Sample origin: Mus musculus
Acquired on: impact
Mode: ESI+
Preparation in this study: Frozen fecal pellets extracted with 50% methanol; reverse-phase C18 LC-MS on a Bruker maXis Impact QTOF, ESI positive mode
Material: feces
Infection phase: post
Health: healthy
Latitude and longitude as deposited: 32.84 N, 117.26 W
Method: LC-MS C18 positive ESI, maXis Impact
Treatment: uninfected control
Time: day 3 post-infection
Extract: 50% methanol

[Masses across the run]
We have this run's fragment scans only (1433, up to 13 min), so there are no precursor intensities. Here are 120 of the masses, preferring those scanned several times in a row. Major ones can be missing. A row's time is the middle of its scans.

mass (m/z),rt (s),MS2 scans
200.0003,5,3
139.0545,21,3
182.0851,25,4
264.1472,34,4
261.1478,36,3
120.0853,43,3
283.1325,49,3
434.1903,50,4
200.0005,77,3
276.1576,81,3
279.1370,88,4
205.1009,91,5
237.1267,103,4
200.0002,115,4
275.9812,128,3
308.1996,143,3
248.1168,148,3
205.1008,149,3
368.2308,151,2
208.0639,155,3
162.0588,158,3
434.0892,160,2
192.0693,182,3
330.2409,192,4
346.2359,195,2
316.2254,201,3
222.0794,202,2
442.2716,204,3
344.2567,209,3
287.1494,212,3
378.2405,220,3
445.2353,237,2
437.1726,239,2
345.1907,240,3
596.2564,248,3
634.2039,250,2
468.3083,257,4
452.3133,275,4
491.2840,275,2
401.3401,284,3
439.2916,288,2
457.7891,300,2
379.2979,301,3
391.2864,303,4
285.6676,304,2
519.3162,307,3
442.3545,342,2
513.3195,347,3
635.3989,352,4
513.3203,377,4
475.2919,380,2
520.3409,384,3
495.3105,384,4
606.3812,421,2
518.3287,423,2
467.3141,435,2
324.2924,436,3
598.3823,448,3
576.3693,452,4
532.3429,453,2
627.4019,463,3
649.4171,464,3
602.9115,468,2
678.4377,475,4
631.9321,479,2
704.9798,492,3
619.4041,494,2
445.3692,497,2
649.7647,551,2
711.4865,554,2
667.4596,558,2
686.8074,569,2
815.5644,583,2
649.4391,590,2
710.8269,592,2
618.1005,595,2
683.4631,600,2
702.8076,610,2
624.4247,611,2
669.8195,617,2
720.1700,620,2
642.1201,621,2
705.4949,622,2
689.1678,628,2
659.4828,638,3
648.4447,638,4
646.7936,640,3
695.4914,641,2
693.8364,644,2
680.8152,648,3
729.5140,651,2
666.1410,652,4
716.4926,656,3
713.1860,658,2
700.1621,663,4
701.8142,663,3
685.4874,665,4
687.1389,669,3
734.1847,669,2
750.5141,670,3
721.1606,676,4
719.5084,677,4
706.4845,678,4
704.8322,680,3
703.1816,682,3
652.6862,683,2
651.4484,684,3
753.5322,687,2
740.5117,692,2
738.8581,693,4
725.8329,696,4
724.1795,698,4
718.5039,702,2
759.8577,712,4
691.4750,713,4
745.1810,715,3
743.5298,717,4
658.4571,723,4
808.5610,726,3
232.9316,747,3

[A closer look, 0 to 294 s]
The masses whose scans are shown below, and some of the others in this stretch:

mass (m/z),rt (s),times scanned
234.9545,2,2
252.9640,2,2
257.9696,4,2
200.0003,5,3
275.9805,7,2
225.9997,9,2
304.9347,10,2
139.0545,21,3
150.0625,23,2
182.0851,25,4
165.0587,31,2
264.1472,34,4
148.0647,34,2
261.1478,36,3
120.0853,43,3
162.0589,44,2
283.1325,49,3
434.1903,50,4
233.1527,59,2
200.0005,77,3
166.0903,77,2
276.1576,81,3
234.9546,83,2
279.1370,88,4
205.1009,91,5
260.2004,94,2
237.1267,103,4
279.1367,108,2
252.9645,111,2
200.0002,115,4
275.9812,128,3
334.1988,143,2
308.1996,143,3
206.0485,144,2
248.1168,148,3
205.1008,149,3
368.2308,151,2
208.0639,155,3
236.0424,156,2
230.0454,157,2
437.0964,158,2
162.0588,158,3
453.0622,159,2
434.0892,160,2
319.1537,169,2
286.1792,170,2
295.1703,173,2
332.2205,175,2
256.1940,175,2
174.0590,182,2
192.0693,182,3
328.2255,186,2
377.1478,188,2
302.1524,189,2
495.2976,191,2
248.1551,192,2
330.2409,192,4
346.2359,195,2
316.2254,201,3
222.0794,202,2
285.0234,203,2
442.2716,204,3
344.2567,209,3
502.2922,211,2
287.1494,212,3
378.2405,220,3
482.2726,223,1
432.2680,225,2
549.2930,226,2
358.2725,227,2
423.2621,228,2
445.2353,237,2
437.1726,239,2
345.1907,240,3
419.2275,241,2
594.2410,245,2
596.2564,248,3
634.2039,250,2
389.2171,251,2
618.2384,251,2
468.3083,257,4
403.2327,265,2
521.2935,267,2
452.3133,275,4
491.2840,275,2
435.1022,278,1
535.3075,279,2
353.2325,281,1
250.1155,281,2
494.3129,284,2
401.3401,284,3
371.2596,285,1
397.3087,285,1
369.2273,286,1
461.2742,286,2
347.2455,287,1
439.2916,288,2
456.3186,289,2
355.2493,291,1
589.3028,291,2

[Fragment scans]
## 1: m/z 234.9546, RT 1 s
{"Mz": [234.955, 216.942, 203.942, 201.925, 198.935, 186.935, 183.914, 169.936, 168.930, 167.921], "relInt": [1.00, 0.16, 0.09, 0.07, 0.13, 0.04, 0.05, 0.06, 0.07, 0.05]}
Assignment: Reads as inorganic or metal-containing ion. Estimated probability 0.80.

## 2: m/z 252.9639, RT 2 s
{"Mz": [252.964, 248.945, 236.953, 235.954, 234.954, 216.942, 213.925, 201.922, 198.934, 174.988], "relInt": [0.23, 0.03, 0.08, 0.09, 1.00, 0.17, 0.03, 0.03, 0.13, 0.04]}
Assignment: Reads as inorganic or metal-containing ion. Estimated probability 0.80.

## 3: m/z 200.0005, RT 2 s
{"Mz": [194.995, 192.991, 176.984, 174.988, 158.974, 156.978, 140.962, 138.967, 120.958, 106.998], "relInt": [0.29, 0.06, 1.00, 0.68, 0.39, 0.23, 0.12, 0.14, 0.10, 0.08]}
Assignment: Reads as inorganic or metal-containing ion. Estimated probability 0.80.

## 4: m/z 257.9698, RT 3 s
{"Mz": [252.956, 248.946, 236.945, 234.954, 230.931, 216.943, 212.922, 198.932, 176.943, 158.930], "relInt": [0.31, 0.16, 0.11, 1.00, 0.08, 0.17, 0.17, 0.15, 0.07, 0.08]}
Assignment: Reads as inorganic or metal-containing ion. Estimated probability 0.80.

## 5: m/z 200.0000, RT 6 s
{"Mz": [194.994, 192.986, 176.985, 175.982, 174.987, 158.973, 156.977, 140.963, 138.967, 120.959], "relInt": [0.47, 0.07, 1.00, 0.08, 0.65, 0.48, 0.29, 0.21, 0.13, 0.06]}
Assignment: Reads as inorganic or metal-containing ion. Estimated probability 0.80.

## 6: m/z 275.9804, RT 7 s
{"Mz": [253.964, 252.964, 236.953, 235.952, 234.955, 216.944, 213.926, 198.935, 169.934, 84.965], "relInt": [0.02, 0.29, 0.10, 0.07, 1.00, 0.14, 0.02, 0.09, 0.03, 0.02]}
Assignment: Reads as inorganic or metal-containing ion. Estimated probability 0.80.

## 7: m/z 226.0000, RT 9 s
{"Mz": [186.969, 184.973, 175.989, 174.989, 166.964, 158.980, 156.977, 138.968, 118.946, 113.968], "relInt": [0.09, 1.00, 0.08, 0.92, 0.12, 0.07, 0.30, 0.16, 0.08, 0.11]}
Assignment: Reads as inorganic or metal-containing ion. Estimated probability 0.80.

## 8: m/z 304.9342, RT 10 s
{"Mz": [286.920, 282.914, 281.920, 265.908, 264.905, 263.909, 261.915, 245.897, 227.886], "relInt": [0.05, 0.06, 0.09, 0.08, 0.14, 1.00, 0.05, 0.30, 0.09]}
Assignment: Reads as inorganic or metal-containing ion. Estimated probability 0.80.

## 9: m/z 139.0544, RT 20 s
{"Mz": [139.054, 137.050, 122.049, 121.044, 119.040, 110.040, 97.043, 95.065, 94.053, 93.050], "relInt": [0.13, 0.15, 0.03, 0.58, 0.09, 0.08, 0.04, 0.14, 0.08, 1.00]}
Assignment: Mass differences fit H2O to 121.044, CO2 to 95.065, CH2O2 to 93.050. Formula candidates: C3H11N2O2S+ 0.42.

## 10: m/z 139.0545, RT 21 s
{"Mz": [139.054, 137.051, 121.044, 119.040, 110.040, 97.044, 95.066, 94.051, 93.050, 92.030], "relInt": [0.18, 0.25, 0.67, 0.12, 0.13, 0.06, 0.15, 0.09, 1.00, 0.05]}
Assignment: Mass differences fit H2O to 121.044, CH2O2 to 93.050. Formula candidates: C3H11N2O2S+ 0.61. Top candidate: [M+H]+ of C3H10N2O2S. Assuming C3H11N2O2S+: fragment formulas: 121.044 C3H9N2OS+, 93.050 C2H9N2S+.

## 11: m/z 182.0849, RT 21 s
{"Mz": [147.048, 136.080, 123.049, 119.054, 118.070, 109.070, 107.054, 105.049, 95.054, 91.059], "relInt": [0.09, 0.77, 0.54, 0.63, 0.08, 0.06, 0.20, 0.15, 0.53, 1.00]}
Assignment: Mass differences fit CH2O2 to 136.080. Formula candidates: C6H16NO3S+ 0.85. Top candidate: [M+H]+ of C6H15NO3S. Assuming C6H16NO3S+: assigned ions: 147.048 C6H11O2S+, 136.080 C5H14NOS+, 123.049 C4H11O2S+, 119.054 C5H11OS+, 118.070 C5H12NS+, 107.054 C4H11OS+, 91.059 C4H11S+.

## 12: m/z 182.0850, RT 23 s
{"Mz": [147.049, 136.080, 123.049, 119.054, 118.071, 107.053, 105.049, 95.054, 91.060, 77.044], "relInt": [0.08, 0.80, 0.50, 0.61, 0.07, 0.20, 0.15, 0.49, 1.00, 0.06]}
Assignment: Mass differences fit CH2O2 to 136.080, C2H5NO2 to 107.053. Formula candidates: C6H16NO3S+ 0.84. Top candidate: [M+H]+ of C6H15NO3S. Assuming C6H16NO3S+: assigned ions: 147.049 C6H11O2S+, 136.080 C5H14NOS+, 123.049 C4H11O2S+, 119.054 C5H11OS+, 107.053 C4H11OS+, 91.060 C4H11S+.

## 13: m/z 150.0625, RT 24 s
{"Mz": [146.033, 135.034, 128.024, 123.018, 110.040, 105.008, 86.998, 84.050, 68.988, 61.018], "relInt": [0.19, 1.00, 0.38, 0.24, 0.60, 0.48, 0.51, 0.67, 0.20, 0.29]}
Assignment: Unassigned.

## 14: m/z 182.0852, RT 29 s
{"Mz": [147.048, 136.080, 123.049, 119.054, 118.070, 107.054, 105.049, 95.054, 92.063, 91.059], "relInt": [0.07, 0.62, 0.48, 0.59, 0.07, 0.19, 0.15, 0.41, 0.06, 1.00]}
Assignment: Mass differences fit CH2O2 to 136.080, C2H5NO2 to 107.054. Formula candidates: C6H16NO3S+ 0.89. Top candidate: [M+H]+ of C6H15NO3S. Assuming C6H16NO3S+: assigned ions: 147.048 C6H11O2S+, 136.080 C5H14NOS+, 123.049 C4H11O2S+, 119.054 C5H11OS+, 118.070 C5H12NS+, 107.054 C4H11OS+, 91.059 C4H11S+.

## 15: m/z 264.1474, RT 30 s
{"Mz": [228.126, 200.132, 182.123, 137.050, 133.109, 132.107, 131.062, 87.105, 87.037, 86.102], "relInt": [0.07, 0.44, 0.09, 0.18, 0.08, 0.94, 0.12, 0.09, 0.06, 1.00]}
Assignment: Best ion formula, uncertain: C11H22NO6+. This scan alone may not settle the call. Some main peaks are unassigned, so the spectrum may be mixed.

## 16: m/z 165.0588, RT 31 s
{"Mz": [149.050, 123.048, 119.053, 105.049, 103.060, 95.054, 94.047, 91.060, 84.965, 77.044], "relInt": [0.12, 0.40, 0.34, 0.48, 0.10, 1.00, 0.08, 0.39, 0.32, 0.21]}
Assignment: Mass differences fit C2H2O to 123.048, CH2O2 to 119.053.

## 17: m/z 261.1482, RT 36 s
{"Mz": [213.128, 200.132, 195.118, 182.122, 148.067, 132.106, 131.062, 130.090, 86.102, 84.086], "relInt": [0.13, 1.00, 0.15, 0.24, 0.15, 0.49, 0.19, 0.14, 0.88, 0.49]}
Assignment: Best ion formula, uncertain: C11H21N2O5+. This scan alone may not settle the call. Some main peaks are unassigned, so the spectrum may be mixed.

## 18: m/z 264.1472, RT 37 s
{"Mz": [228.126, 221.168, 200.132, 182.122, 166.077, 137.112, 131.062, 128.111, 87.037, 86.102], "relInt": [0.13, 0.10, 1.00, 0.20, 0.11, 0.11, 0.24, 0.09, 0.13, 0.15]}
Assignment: Best ion formula, uncertain: C11H22NO6+. This scan alone may not settle the call. Some main peaks are unassigned, so the spectrum may be mixed.

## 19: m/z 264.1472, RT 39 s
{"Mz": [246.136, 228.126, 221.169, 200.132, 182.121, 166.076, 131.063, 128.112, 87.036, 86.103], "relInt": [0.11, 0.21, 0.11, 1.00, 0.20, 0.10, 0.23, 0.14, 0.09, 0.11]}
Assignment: Composition C11H22NO6+; not identified further. This scan alone may not settle the call. Some main peaks are unassigned, so the spectrum may be mixed.

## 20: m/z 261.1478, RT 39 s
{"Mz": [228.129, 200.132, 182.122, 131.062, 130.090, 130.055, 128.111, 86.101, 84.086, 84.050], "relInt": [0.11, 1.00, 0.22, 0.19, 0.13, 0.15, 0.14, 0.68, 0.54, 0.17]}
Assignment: Best ion formula, uncertain: C11H21N2O5+. This scan alone may not settle the call. Some main peaks are unassigned, so the spectrum may be mixed.

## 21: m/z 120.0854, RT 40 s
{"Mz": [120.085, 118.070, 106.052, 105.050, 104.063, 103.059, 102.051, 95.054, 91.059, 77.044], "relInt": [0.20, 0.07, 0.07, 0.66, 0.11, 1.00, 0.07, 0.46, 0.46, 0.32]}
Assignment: Best ion formula, uncertain: C5H14NS+. The call may need more than this one scan.

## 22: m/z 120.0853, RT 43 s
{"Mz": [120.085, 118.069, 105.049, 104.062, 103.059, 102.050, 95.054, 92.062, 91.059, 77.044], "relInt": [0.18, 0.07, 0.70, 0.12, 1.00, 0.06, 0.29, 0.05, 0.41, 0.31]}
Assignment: Best ion formula, uncertain: C5H14NS+. The call may need more than this one scan.

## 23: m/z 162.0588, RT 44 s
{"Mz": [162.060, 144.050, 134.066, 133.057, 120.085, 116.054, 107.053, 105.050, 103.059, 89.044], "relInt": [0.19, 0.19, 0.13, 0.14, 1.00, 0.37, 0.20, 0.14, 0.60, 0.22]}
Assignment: Ion C6H12NO2S+, likely [M+H]+ of C6H11NO2S; structure open. This scan alone may not settle the call. Estimated probability 0.78.
Peak formulas, by exact mass: m/z 89.044 C4H9S+ loss of C2H3NO2 | m/z 103.059 C5H11S+ loss of CHNO2 | m/z 107.053 C4H11OS+ loss of C2HNO | m/z 116.054 C5H10NS+ loss of CH2O2 | m/z 162.060 C6H12NO2S+ precursor

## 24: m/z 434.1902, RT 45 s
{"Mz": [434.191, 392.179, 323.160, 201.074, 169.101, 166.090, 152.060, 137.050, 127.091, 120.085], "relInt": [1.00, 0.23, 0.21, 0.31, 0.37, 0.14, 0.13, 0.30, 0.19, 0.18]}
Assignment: Ion C17H32N5O4S2+, likely [M+H]+ of C17H31N5O4S2; structure open. This scan alone may not settle the call. Estimated probability 0.79.
Peak formulas, by exact mass: m/z 120.085 C5H14NS+ | m/z 166.090 C6H16NO2S+ | m/z 169.101 C13H13+ | m/z 201.074 C13H13S+ | m/z 323.160 C12H27N4O2S2+ | m/z 392.179 C15H30N5O3S2+ loss of C2H2O | m/z 434.191 C17H32N5O4S2+ precursor

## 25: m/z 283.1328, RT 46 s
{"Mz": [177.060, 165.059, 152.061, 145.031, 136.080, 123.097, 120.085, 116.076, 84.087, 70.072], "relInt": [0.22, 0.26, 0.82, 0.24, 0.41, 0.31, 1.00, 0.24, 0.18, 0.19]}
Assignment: Best ion formula, uncertain: C13H19N2O5+. Some main peaks are unassigned, so the spectrum may be mixed.

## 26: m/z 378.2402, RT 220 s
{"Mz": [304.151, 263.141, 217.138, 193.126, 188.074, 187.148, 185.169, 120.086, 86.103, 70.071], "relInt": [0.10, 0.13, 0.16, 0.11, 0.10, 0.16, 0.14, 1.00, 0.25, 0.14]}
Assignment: Best ion formula, uncertain: C20H32N3O4+. Some main peaks are unassigned, so the spectrum may be mixed.

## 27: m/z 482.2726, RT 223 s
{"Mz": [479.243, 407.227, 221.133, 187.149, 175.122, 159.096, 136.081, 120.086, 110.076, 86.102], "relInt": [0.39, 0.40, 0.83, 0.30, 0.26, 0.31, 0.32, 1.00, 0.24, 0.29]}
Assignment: Unassigned.

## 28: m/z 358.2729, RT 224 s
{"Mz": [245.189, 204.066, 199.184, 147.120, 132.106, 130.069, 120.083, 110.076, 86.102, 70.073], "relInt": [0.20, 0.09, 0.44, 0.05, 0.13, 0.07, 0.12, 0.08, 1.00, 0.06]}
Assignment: Best ion formula, uncertain: C18H36N3O4+. Some main peaks are unassigned, so the spectrum may be mixed.

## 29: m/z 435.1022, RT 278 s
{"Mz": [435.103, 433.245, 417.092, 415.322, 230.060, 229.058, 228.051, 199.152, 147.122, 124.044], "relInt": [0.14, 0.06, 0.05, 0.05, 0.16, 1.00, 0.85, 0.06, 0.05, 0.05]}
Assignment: Formula candidates: C15H23N4O7S2+ 0.14.

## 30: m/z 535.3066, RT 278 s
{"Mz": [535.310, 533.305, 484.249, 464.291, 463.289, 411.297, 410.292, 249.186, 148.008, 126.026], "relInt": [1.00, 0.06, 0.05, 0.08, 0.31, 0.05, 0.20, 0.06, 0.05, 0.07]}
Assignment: Ion C25H47N2O8S+, likely [M+H]+ of C25H46N2O8S; structure open. This scan alone may not settle the call. Estimated probability 0.75.
Peak formulas, by exact mass: m/z 148.008 C4H6NO3S+ | m/z 249.186 C16H25O2+ | m/z 463.289 C22H43N2O6S+ loss of C3H4O2 | m/z 535.310 C25H47N2O8S+ precursor
Chance of each structure for C25H46N2O8S [M+H]+: C[N+](C)(C)CC(CC(=O)[O-])OC(=O)CCCCCCCC=CCCCCCC(=O)NCCS(=O)(=O)O (in silico): 0.16 | something else: 0.84

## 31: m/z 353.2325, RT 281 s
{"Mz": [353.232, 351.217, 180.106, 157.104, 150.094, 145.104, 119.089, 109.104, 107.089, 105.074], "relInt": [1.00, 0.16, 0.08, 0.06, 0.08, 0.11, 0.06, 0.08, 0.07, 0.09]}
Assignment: Composition C20H33O5+; not identified further. This scan alone may not settle the call.

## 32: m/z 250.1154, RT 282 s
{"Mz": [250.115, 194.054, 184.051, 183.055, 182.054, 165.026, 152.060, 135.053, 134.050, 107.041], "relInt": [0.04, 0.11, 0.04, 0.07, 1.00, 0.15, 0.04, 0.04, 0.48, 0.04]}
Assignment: Best ion formula, uncertain: C11H16N5S+. This scan alone may not settle the call. Some main peaks are unassigned, so the spectrum may be mixed.

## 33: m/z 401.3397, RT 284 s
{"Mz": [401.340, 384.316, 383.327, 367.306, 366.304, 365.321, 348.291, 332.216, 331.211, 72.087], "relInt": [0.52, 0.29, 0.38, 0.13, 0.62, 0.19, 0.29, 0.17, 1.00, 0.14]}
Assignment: Ion C22H45N2O4+, likely [M+H]+ of C22H44N2O4; structure open. Estimated probability 0.92.
Peak formulas, by exact mass: m/z 348.291 C22H38NO2+ loss of 2 H2O + NH3 | m/z 365.321 C22H41N2O2+ loss of 2 H2O | m/z 366.304 C22H40NO3+ loss of H2O + NH3 | m/z 383.327 C22H43N2O3+ loss of H2O | m/z 384.316 C22H42NO4+ loss of NH3 | m/z 401.340 C22H45N2O4+ precursor

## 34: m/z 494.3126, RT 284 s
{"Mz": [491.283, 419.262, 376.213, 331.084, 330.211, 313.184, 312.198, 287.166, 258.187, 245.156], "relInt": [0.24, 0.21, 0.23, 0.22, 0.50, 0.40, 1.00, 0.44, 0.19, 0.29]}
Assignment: Best ion formula, uncertain: C27H44NO7+. The call may need more than this one scan.

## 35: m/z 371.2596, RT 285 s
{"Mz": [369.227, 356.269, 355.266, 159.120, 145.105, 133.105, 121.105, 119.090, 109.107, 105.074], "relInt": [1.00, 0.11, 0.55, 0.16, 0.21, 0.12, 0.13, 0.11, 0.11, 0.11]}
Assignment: Composition C24H35O3+; not identified further. Some main peaks are unassigned, so the spectrum may be mixed.

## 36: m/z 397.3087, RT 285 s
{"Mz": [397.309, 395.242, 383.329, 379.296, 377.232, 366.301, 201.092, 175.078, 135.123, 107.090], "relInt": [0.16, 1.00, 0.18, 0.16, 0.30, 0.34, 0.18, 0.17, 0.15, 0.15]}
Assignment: Best ion formula, uncertain: C27H41O2+. This scan alone may not settle the call. Some main peaks are unassigned, so the spectrum may be mixed.

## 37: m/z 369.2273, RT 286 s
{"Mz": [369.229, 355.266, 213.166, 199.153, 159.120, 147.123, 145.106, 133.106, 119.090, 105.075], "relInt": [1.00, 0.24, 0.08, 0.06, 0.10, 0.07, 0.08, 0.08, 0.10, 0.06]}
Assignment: Composition C18H34NaO6+; not identified further. This ion alone may not settle the call.

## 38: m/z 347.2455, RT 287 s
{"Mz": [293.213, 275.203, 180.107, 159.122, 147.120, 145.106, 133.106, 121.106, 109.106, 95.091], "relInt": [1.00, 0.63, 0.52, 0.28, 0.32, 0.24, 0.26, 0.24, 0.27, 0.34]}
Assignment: Ion C18H35O6+, likely [M+H]+ of C18H34O6; structure open. Some main peaks are unassigned, so the spectrum may be mixed.

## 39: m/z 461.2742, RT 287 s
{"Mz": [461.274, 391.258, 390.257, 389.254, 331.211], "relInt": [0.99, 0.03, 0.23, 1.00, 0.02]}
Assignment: Ion C21H42NaO9+, likely [M+Na]+ of C21H42O9; structure open. Estimated probability 0.78.
Chance of each structure for C21H42O9 [M+Na]+: CC(O)COC(C)COC(C)COC(C)COC(C)COC(C)COCCC(=O)O: 0.24 | CC(O)COC(C)COC(C)COC(C)COC(C)COC(C)COC(C)C(=O)O (in silico): 0.11 | something else: 0.65

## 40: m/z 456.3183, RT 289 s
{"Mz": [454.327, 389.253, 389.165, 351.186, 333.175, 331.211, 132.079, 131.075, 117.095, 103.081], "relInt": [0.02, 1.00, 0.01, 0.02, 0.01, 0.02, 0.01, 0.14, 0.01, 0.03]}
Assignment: Elutes with scan 39, and the two masses fit one molecule, C21H42O9, as [M+Na]+ there and [M+NH4]+ here. So this ion is probably C21H46NO9+.

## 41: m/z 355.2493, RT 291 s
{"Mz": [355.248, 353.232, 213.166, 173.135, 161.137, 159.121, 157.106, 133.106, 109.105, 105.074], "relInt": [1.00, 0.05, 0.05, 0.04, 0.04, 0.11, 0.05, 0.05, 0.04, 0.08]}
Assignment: Best ion formula, uncertain: C20H35O5+.

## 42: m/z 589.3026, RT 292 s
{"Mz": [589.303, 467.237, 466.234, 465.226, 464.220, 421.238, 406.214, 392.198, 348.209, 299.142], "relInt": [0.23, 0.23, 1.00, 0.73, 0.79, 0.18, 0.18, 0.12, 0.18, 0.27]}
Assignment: Ion C33H41N4O6+, likely [M+H]+ of C33H40N4O6; structure open. Estimated probability 0.87. Likely class: Tetrapyrroles and derivatives.
Peak formulas, by exact mass: m/z 299.142 C17H19N2O3+ | m/z 348.209 C22H26N3O+ | m/z 392.198 C23H26N3O3+ | m/z 406.214 C24H28N3O3+ | m/z 464.220 C26H30N3O5+ | m/z 465.226 C28H33O6+ | m/z 466.234 C26H32N3O5+ | m/z 589.303 C33H41N4O6+ precursor
Chance of each structure for C33H40N4O6 [M+H]+: CC=C1C(=CC2=NC(=Cc3[nH]c(CC4NC(=O)C(CC)=C4C)c(C)c3CCC(=O)O)C(CCC(=O)O)=C2C)NC(=O)C1C (in silico): 0.13 | something else: 0.87

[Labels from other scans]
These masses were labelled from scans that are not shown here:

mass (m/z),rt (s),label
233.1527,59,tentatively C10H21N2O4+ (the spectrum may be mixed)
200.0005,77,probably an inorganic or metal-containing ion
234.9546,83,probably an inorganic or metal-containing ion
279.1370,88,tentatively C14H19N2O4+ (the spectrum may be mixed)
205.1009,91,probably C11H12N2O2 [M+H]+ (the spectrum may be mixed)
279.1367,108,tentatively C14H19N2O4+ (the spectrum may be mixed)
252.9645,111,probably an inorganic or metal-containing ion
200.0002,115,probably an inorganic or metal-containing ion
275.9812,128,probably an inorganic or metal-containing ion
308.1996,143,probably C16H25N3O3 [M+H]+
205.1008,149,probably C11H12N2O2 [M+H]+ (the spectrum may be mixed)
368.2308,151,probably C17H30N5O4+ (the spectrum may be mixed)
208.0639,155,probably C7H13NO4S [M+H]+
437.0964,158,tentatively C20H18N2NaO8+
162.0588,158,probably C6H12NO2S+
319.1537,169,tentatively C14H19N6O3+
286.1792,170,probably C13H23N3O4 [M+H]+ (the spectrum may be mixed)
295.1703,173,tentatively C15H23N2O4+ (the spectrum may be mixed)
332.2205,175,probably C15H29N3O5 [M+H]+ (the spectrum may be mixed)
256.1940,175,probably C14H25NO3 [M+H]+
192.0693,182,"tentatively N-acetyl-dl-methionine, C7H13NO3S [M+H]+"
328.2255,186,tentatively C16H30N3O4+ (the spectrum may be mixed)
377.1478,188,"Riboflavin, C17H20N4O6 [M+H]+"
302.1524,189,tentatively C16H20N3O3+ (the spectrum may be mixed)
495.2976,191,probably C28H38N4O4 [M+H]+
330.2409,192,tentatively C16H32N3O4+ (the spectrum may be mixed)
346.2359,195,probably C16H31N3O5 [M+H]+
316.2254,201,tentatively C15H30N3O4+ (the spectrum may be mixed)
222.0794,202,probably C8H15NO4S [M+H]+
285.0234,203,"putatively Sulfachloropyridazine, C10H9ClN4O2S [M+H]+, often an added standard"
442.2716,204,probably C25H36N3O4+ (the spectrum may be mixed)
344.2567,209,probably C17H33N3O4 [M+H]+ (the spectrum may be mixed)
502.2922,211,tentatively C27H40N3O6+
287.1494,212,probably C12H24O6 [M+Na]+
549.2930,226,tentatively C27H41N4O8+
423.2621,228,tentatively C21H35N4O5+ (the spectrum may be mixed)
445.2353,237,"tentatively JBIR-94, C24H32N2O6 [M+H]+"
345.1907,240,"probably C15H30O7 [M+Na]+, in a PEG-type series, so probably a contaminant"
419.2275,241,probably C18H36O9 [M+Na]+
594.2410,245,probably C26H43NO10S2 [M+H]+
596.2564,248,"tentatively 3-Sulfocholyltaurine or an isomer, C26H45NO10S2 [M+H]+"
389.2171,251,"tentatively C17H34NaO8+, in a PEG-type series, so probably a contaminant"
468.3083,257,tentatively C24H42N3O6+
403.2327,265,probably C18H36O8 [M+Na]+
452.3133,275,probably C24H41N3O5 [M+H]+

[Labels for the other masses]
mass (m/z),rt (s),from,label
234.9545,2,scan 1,probably an inorganic or metal-containing ion
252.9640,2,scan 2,probably an inorganic or metal-containing ion
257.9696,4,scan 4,probably an inorganic or metal-containing ion
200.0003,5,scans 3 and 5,probably an inorganic or metal-containing ion
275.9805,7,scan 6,probably an inorganic or metal-containing ion
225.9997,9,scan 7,probably an inorganic or metal-containing ion
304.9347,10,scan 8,probably an inorganic or metal-containing ion
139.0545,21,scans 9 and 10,unassigned
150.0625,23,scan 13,unassigned
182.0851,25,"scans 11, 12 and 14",unassigned
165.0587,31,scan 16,unassigned
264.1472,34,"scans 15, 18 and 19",tentatively C11H22NO6+ (the spectrum may be mixed)
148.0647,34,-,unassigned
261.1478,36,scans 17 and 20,tentatively C11H21N2O5+ (the spectrum may be mixed)
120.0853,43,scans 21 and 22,tentatively C5H14NS+
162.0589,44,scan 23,probably C6H11NO2S [M+H]+
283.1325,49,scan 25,tentatively C13H19N2O5+ (the spectrum may be mixed)
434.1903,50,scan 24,probably C17H31N5O4S2 [M+H]+
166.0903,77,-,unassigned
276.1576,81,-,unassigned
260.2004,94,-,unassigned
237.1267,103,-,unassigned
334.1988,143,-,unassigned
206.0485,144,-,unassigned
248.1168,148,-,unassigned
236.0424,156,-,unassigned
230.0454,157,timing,probably [M+Na]+ of the molecule that gives 208.0639 (C7H13NO4S)
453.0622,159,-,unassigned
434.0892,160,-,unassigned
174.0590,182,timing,probably [M+H-H2O]+ of the molecule that gives 192.0693 (tentatively N-acetyl-dl-methionine)
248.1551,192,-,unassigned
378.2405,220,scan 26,tentatively C20H32N3O4+ (the spectrum may be mixed)
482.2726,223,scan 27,unassigned
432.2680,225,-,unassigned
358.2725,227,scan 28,tentatively C18H36N3O4+ (the spectrum may be mixed)
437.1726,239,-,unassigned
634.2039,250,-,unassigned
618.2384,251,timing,probably [M+Na]+ of the molecule that gives 596.2564 (tentatively 3-Sulfocholyltaurine or an isomer)
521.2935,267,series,"probably a PEG-type polymer or detergent, in a series with steps of C2H4O"
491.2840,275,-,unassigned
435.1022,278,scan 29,unassigned
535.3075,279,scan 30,probably C25H46N2O8S [M+H]+
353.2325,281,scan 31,probably C20H33O5+
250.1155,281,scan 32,tentatively C11H16N5S+ (the spectrum may be mixed)
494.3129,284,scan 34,tentatively C27H44NO7+
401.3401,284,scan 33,probably C22H44N2O4 [M+H]+
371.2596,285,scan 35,probably C24H35O3+ (the spectrum may be mixed)
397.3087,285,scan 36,tentatively C27H41O2+ (the spectrum may be mixed)
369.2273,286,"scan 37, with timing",probably [M+Na]+ of the molecule that gives 347.2455 (C18H34O6)
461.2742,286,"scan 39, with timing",probably [M+Na]+ of the molecule that gives 456.3186 (C21H42O9)
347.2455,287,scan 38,probably C18H34O6 [M+H]+ (the spectrum may be mixed)
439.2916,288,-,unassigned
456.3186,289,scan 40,probably C21H42O9 [M+NH4]+
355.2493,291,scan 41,tentatively C20H35O5+
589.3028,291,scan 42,probably C33H40N4O6 [M+H]+

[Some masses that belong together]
- At 155 s, 2 masses probably come from one molecule, C7H13NO4S: 208.0639 [M+H]+ and 230.0454 [M+Na]+.
- At 182 s, 2 masses probably come from one molecule, tentatively N-acetyl-dl-methionine (C7H13NO3S): 192.0693 [M+H]+ and 174.0590 [M+H-H2O]+.
- At 248 s, 2 masses probably come from one molecule, tentatively 3-Sulfocholyltaurine or an isomer (C26H45NO10S2): 596.2564 [M+H]+ and 618.2384 [M+Na]+.
- At 287 s, 2 masses probably come from one molecule, C18H34O6: 347.2455 [M+H]+ and 369.2273 [M+Na]+.
- At 289 s, 2 masses probably come from one molecule, C21H42O9: 456.3186 [M+NH4]+ and 461.2742 [M+Na]+.